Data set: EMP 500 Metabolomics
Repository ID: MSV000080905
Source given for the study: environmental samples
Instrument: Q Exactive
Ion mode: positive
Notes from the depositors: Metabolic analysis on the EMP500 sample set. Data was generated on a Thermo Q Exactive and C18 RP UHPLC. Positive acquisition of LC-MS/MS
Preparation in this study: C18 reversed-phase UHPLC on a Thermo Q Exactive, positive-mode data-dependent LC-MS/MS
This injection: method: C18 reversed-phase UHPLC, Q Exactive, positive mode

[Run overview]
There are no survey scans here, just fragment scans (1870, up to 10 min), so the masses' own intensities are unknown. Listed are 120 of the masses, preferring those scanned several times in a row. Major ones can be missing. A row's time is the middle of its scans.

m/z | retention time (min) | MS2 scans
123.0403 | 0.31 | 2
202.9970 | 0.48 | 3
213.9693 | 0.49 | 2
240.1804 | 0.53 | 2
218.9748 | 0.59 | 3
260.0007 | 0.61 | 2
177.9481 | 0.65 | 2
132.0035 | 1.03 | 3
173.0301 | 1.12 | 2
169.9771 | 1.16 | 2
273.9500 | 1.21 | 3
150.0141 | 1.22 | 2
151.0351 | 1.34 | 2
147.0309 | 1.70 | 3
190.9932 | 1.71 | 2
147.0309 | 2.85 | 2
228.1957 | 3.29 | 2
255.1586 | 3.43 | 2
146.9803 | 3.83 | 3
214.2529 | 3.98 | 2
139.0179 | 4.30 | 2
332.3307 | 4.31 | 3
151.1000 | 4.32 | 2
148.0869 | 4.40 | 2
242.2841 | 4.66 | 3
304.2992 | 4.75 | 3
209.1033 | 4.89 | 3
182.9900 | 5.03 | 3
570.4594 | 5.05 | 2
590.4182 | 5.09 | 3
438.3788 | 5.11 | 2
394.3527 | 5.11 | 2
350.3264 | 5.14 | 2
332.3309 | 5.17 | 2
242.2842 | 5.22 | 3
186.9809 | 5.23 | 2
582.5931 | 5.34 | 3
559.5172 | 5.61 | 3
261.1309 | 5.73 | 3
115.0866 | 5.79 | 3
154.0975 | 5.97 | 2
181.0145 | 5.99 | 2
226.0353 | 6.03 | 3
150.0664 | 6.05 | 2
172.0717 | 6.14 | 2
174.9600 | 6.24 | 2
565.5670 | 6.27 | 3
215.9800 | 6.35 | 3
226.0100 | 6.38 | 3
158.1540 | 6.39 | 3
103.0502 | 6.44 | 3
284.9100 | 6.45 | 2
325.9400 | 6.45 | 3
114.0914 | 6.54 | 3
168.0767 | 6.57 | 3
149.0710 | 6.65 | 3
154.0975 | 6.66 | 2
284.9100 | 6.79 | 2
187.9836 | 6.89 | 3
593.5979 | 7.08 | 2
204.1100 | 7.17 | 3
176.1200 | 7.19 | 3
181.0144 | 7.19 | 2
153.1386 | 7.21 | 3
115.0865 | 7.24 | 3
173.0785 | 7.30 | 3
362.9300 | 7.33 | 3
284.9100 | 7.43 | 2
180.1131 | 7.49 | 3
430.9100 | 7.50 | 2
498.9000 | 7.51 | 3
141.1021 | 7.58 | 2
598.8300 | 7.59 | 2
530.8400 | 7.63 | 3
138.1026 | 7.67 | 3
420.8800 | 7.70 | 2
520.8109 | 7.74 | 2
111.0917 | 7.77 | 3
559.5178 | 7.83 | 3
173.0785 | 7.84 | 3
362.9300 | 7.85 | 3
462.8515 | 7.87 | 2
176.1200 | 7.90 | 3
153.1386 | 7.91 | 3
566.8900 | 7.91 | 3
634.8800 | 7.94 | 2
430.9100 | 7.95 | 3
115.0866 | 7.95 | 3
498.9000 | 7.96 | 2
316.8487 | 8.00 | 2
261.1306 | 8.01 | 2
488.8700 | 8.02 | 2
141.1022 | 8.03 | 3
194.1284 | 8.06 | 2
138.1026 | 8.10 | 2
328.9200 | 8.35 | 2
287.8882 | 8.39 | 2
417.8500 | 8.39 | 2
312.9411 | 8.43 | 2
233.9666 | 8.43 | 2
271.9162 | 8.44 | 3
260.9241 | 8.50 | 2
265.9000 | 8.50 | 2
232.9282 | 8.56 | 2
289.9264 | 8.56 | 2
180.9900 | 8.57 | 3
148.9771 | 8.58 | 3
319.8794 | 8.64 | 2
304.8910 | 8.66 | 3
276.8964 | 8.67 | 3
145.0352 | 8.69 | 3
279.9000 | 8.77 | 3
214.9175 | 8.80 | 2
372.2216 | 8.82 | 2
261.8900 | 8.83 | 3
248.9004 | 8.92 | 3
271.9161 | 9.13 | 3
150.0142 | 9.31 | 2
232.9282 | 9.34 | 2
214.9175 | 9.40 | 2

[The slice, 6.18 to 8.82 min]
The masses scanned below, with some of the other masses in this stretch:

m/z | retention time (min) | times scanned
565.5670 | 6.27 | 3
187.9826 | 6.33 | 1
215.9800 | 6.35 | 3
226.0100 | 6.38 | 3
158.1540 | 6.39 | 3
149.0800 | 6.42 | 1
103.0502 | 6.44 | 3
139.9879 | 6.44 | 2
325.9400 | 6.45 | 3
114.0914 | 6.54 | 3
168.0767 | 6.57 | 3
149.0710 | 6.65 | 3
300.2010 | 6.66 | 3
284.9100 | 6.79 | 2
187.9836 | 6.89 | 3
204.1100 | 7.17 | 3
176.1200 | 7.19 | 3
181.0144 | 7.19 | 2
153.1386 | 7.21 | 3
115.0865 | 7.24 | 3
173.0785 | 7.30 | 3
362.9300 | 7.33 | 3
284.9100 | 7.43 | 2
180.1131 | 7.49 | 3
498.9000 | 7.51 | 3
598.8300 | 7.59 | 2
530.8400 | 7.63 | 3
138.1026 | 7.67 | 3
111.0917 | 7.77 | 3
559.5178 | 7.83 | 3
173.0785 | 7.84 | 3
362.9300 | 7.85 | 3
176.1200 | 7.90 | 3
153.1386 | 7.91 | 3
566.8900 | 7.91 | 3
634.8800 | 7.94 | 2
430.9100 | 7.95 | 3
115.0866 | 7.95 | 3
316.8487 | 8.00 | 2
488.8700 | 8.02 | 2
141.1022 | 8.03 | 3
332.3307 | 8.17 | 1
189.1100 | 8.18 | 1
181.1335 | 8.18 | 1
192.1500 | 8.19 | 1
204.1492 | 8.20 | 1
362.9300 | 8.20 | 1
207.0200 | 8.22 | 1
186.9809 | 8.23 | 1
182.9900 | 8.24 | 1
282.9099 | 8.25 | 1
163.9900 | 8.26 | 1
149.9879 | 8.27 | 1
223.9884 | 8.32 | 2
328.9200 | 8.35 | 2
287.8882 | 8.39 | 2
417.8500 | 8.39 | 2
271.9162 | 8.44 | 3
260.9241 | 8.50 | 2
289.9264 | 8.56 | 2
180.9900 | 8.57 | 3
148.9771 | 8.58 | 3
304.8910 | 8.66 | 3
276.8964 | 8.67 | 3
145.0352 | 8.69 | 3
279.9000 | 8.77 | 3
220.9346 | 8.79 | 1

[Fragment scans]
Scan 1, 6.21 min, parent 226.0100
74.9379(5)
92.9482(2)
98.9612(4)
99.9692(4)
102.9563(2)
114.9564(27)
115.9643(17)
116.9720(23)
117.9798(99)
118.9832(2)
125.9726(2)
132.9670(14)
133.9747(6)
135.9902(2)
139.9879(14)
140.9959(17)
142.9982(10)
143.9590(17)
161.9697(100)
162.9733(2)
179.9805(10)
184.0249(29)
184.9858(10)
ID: Reads as inorganic or metal-containing ion.

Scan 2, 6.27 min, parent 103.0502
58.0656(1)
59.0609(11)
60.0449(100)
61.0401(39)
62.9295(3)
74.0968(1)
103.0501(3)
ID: Likely Acetylurea, CC(=O)NC(N)=O (C3H6N2O2, [M+H]+).
Possible structures for C3H6N2O2 [M+H]+ (probability):
  Acetylurea, CC(=O)NC(N)=O 0.80
  something else 0.20
Peaks:
  59.0609 C2H7N2+ (CO2 lost)
  60.0449 C2H6NO+ (HNCO lost)
  103.0501 precursor

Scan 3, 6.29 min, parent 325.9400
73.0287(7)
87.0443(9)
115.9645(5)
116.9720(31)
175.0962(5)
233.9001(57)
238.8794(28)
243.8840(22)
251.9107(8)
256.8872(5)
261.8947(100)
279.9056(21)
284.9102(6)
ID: Reads as inorganic or metal-containing ion.

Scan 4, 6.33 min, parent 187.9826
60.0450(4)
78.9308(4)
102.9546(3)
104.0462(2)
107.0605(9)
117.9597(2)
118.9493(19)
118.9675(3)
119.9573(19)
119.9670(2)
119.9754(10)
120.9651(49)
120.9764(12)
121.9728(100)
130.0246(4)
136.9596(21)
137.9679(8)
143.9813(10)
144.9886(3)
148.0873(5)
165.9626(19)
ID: Reads as inorganic or metal-containing ion.

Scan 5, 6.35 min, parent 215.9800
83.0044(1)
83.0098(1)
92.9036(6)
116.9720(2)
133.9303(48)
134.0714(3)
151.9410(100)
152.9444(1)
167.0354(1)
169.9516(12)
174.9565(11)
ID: Reads as inorganic or metal-containing ion.

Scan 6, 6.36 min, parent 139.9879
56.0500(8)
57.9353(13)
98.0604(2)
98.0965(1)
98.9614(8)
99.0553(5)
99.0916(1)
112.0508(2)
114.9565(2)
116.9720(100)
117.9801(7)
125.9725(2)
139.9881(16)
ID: Reads as nickel adduct ion (NiC4H6N2+).

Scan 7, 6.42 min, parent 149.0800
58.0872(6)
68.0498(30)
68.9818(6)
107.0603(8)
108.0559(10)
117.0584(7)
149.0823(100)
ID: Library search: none. Formula: undetermined. By mass alone: 68.0498 C4H6N+.

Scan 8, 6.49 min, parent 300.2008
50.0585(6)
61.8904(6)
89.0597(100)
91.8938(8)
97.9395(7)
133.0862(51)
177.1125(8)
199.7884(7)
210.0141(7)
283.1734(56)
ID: The ion is C12H30NO7+. This scan alone may not settle the call.
Possible structures for C12H26O7 [M+NH4]+ (probability):
  Hexaethylene glycol, OCCOCCOCCOCCOCCOCCO 0.26
  something else 0.74
Peaks:
  89.0597 C4H9O2+
  133.0862 C6H13O3+

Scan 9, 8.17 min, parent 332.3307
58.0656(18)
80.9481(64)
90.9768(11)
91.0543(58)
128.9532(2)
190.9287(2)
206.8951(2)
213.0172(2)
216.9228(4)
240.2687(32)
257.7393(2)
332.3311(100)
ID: Benzyl-dimethyl-tetradecylammonium, CCCCCCCCCCCCCC[N+](C)(C)Cc1ccccc1 or a close isomer (C23H42N, [M]+). Class: Benzene and substituted derivatives.
Peaks:
  58.0656 C3H8N+
  91.0543 C7H7+
  240.2687 C16H34N+ (C7H8 lost)
  332.3311 precursor

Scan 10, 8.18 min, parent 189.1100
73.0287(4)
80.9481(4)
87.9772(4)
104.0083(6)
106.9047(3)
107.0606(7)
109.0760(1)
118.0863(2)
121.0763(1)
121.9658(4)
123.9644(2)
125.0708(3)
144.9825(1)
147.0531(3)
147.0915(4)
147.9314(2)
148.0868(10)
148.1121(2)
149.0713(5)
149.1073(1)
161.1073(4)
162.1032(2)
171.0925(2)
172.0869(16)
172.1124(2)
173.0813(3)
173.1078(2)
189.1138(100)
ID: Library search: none. Formula: undetermined. By mass alone: 121.0763 C7H9N2+, 118.0863 C5H12NO2+, 109.0760 C6H9N2+, 107.0606 C6H7N2+.

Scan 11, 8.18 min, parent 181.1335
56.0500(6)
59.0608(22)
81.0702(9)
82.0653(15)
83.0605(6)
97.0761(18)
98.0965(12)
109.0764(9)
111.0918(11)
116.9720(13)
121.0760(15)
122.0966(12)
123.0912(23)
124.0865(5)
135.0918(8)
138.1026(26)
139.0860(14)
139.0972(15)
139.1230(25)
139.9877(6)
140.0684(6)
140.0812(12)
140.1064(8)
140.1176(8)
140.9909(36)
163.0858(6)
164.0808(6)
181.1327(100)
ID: Tentative composition C10H17N2O+.
Peaks:
  56.0500 C3H6N+
  59.0608 C2H7N2+
  81.0702 C6H9+
  82.0653 C5H8N+ (C5H9NO lost)
  83.0605 C4H7N2+ (C6H10O lost)
  97.0761 C5H9N2+ (C5H8O lost)
  98.0965 C6H12N+ (C4H5NO lost)
  109.0764 C6H9N2+ (C4H8O lost)
  111.0918 C6H11N2+ (C4H6O lost)
  121.0760 C7H9N2+ (C3H8O lost)
  122.0966 C8H12N+ (C2H5NO lost)
  123.0912 C7H11N2+ (C3H6O lost)
  135.0918 C8H11N2+ (C2H6O lost)
  139.0860 C7H11N2O+ (C3H6 lost)
  139.1230 C8H15N2+ (C2H2O lost)
  140.1064 C8H14NO+ (C2H3N lost)
  181.1327 precursor

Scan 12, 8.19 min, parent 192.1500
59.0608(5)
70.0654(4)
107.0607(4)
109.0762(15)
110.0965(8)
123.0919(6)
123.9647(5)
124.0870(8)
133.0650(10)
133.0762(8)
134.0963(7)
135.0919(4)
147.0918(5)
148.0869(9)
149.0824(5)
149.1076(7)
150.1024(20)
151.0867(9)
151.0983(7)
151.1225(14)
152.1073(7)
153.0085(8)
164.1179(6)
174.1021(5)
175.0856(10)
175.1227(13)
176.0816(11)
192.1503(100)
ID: Tentative composition C11H18N3+. This ion alone may not settle the call.
Peaks:
  59.0608 C2H7N2+
  70.0654 C4H8N+
  107.0607 C6H7N2+ (C5H11N lost)
  109.0762 C6H9N2+ (C5H9N lost)
  110.0965 C7H12N+ (C4H6N2 lost)
  123.0919 C7H11N2+ (C4H7N lost)
  124.0870 C6H10N3+ (C5H8 lost)
  133.0762 C8H9N2+ (C3H9N lost)
  134.0963 C9H12N+ (C2H6N2 lost)
  135.0919 C8H11N2+ (C3H7N lost)
  147.0918 C9H11N2+ (C2H7N lost)
  148.0869 C8H10N3+ (C3H8 lost)
  149.1076 C9H13N2+ (C2H5N lost)
  150.1024 C8H12N3+ (C3H6 lost)
  151.1225 C9H15N2+ (C2H3N lost)
  164.1179 C9H14N3+ (C2H4 lost)
  175.1227 C11H15N2+ (NH3 lost)
  192.1503 precursor

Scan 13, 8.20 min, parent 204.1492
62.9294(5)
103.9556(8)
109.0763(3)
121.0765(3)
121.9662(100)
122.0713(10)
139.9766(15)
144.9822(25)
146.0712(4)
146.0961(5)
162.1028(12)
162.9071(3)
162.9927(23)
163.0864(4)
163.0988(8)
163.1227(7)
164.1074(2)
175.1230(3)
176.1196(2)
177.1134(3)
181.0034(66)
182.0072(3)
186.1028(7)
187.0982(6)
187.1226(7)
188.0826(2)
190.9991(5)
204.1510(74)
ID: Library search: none. Formula: undetermined. Losses from the precursor: C3H6 to 162.1028. By mass alone: 163.1227 C10H15N2+.

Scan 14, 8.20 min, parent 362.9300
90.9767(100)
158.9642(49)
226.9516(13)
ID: Reads as salt cluster ion.

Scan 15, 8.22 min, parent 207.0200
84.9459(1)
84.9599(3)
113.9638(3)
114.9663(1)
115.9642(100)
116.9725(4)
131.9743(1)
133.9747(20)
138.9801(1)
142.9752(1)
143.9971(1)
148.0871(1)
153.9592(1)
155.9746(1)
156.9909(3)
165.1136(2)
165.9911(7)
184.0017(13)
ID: Reads as inorganic or metal-containing ion. This scan alone may not settle the call.

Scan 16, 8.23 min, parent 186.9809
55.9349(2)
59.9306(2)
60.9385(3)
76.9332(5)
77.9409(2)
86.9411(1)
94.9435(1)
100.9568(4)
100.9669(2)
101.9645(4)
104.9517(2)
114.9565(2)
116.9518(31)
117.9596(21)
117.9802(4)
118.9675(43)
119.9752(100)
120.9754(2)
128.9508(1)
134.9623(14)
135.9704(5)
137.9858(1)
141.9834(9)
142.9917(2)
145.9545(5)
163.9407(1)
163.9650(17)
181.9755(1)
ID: Reads as inorganic or metal-containing ion.

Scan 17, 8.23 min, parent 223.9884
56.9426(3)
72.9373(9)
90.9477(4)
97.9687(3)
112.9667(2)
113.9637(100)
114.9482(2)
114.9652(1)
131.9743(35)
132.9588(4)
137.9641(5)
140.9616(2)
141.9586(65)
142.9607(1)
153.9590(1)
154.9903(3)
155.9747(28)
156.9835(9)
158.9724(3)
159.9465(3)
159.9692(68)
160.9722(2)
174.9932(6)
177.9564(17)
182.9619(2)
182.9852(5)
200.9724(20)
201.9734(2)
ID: Reads as inorganic or metal-containing ion.

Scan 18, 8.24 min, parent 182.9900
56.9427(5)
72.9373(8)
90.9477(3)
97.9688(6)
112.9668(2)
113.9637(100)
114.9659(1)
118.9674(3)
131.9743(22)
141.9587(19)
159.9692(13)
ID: Reads as inorganic or metal-containing ion.

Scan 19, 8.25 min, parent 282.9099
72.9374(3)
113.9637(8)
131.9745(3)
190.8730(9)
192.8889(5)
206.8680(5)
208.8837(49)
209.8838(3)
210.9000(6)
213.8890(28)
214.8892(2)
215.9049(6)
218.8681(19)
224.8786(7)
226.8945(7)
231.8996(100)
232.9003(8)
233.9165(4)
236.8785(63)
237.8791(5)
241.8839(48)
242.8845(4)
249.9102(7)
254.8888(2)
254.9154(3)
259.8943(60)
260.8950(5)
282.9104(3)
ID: Reads as inorganic or metal-containing ion.

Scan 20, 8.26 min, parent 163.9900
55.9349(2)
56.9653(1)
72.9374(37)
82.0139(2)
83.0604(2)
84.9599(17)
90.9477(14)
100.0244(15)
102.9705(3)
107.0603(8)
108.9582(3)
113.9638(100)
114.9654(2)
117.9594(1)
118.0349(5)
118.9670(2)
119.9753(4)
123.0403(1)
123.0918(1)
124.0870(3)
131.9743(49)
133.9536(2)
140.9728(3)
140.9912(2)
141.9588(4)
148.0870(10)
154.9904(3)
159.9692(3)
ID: Reads as inorganic or metal-containing ion.

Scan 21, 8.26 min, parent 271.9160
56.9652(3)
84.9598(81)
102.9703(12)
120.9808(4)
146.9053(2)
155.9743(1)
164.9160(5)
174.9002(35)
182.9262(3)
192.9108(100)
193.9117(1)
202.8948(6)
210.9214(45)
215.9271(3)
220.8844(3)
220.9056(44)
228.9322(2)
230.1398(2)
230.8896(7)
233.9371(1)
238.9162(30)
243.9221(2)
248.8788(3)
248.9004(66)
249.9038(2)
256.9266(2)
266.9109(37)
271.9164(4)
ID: Reads as inorganic or metal-containing ion.

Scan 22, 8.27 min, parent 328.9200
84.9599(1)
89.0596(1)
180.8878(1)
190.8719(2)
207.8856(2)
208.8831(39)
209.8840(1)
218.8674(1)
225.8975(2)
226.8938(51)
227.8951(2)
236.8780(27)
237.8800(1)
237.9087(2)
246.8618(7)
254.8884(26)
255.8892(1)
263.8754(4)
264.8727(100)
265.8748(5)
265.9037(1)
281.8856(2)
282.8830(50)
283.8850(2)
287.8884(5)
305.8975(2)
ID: Reads as inorganic or metal-containing ion.

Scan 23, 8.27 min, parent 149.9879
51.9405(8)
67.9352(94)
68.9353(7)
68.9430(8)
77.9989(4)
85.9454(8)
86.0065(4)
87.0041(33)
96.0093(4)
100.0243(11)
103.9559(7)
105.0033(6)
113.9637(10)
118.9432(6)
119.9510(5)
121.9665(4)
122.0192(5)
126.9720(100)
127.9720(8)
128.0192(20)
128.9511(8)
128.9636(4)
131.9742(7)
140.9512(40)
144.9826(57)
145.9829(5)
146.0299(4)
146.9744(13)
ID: Reads as inorganic or metal-containing ion.

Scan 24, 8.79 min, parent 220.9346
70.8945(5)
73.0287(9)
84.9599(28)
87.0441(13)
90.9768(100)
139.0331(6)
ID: Reads as inorganic or metal-containing ion. This scan alone may not settle the call.

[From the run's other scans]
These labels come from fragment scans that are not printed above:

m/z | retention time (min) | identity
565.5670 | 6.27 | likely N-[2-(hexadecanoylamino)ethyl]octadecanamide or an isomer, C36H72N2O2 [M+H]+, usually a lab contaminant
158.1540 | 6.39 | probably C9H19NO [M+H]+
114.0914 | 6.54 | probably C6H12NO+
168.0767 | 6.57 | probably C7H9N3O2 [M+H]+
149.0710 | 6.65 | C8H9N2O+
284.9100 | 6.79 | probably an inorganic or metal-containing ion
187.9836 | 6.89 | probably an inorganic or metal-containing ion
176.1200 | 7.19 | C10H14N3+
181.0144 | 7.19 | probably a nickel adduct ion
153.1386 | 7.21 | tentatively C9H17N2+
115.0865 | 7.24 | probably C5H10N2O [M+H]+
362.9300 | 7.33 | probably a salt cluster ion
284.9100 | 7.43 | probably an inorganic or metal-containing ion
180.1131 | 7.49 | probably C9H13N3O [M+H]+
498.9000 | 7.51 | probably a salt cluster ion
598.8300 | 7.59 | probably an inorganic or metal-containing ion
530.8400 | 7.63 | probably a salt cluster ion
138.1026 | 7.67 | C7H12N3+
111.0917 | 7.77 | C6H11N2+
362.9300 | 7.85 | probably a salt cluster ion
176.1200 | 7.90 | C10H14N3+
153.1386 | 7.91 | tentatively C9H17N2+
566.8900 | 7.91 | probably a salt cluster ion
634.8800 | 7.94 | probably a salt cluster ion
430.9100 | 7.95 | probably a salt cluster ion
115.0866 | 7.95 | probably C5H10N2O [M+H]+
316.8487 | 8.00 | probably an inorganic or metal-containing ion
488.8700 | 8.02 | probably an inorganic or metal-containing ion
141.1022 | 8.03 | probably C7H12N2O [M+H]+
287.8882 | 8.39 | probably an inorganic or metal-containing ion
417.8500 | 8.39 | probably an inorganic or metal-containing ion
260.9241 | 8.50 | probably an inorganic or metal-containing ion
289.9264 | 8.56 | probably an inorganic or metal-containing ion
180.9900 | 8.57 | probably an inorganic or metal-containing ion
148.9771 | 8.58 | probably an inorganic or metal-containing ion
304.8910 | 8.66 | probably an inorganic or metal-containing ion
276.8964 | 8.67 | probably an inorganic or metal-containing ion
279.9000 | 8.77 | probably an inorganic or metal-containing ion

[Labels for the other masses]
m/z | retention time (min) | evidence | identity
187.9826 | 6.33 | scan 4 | probably an inorganic or metal-containing ion
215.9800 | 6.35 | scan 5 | probably an inorganic or metal-containing ion
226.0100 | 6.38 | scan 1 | probably an inorganic or metal-containing ion
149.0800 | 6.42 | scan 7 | unknown
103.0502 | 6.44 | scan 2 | likely Acetylurea, C3H6N2O2 [M+H]+
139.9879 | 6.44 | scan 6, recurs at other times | probably a nickel adduct ion (perhaps background, or a peak's tail)
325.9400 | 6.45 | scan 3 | probably an inorganic or metal-containing ion
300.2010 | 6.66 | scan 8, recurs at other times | probably C12H30NO7+ (perhaps background, or a peak's tail)
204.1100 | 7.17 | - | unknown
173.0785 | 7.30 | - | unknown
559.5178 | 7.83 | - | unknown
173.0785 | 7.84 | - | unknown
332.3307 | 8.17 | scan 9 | Benzyl-dimethyl-tetradecylammonium or an isomer, C23H42N [M]+, usually a lab contaminant
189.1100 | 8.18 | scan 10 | unknown
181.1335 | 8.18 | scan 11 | tentatively C10H17N2O+
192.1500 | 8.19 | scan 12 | tentatively C11H18N3+
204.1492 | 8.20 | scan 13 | unknown
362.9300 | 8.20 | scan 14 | probably a salt cluster ion
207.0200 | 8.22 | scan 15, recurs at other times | probably an inorganic or metal-containing ion (perhaps background, or a peak's tail)
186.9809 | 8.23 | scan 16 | probably an inorganic or metal-containing ion
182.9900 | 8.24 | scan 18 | probably an inorganic or metal-containing ion
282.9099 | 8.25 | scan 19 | probably an inorganic or metal-containing ion
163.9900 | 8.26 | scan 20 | probably an inorganic or metal-containing ion
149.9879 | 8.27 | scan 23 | probably an inorganic or metal-containing ion
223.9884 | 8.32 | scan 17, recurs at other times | probably an inorganic or metal-containing ion (perhaps background, or a peak's tail)
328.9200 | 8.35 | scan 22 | probably an inorganic or metal-containing ion
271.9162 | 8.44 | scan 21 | probably an inorganic or metal-containing ion
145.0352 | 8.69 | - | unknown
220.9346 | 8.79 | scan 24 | probably an inorganic or metal-containing ion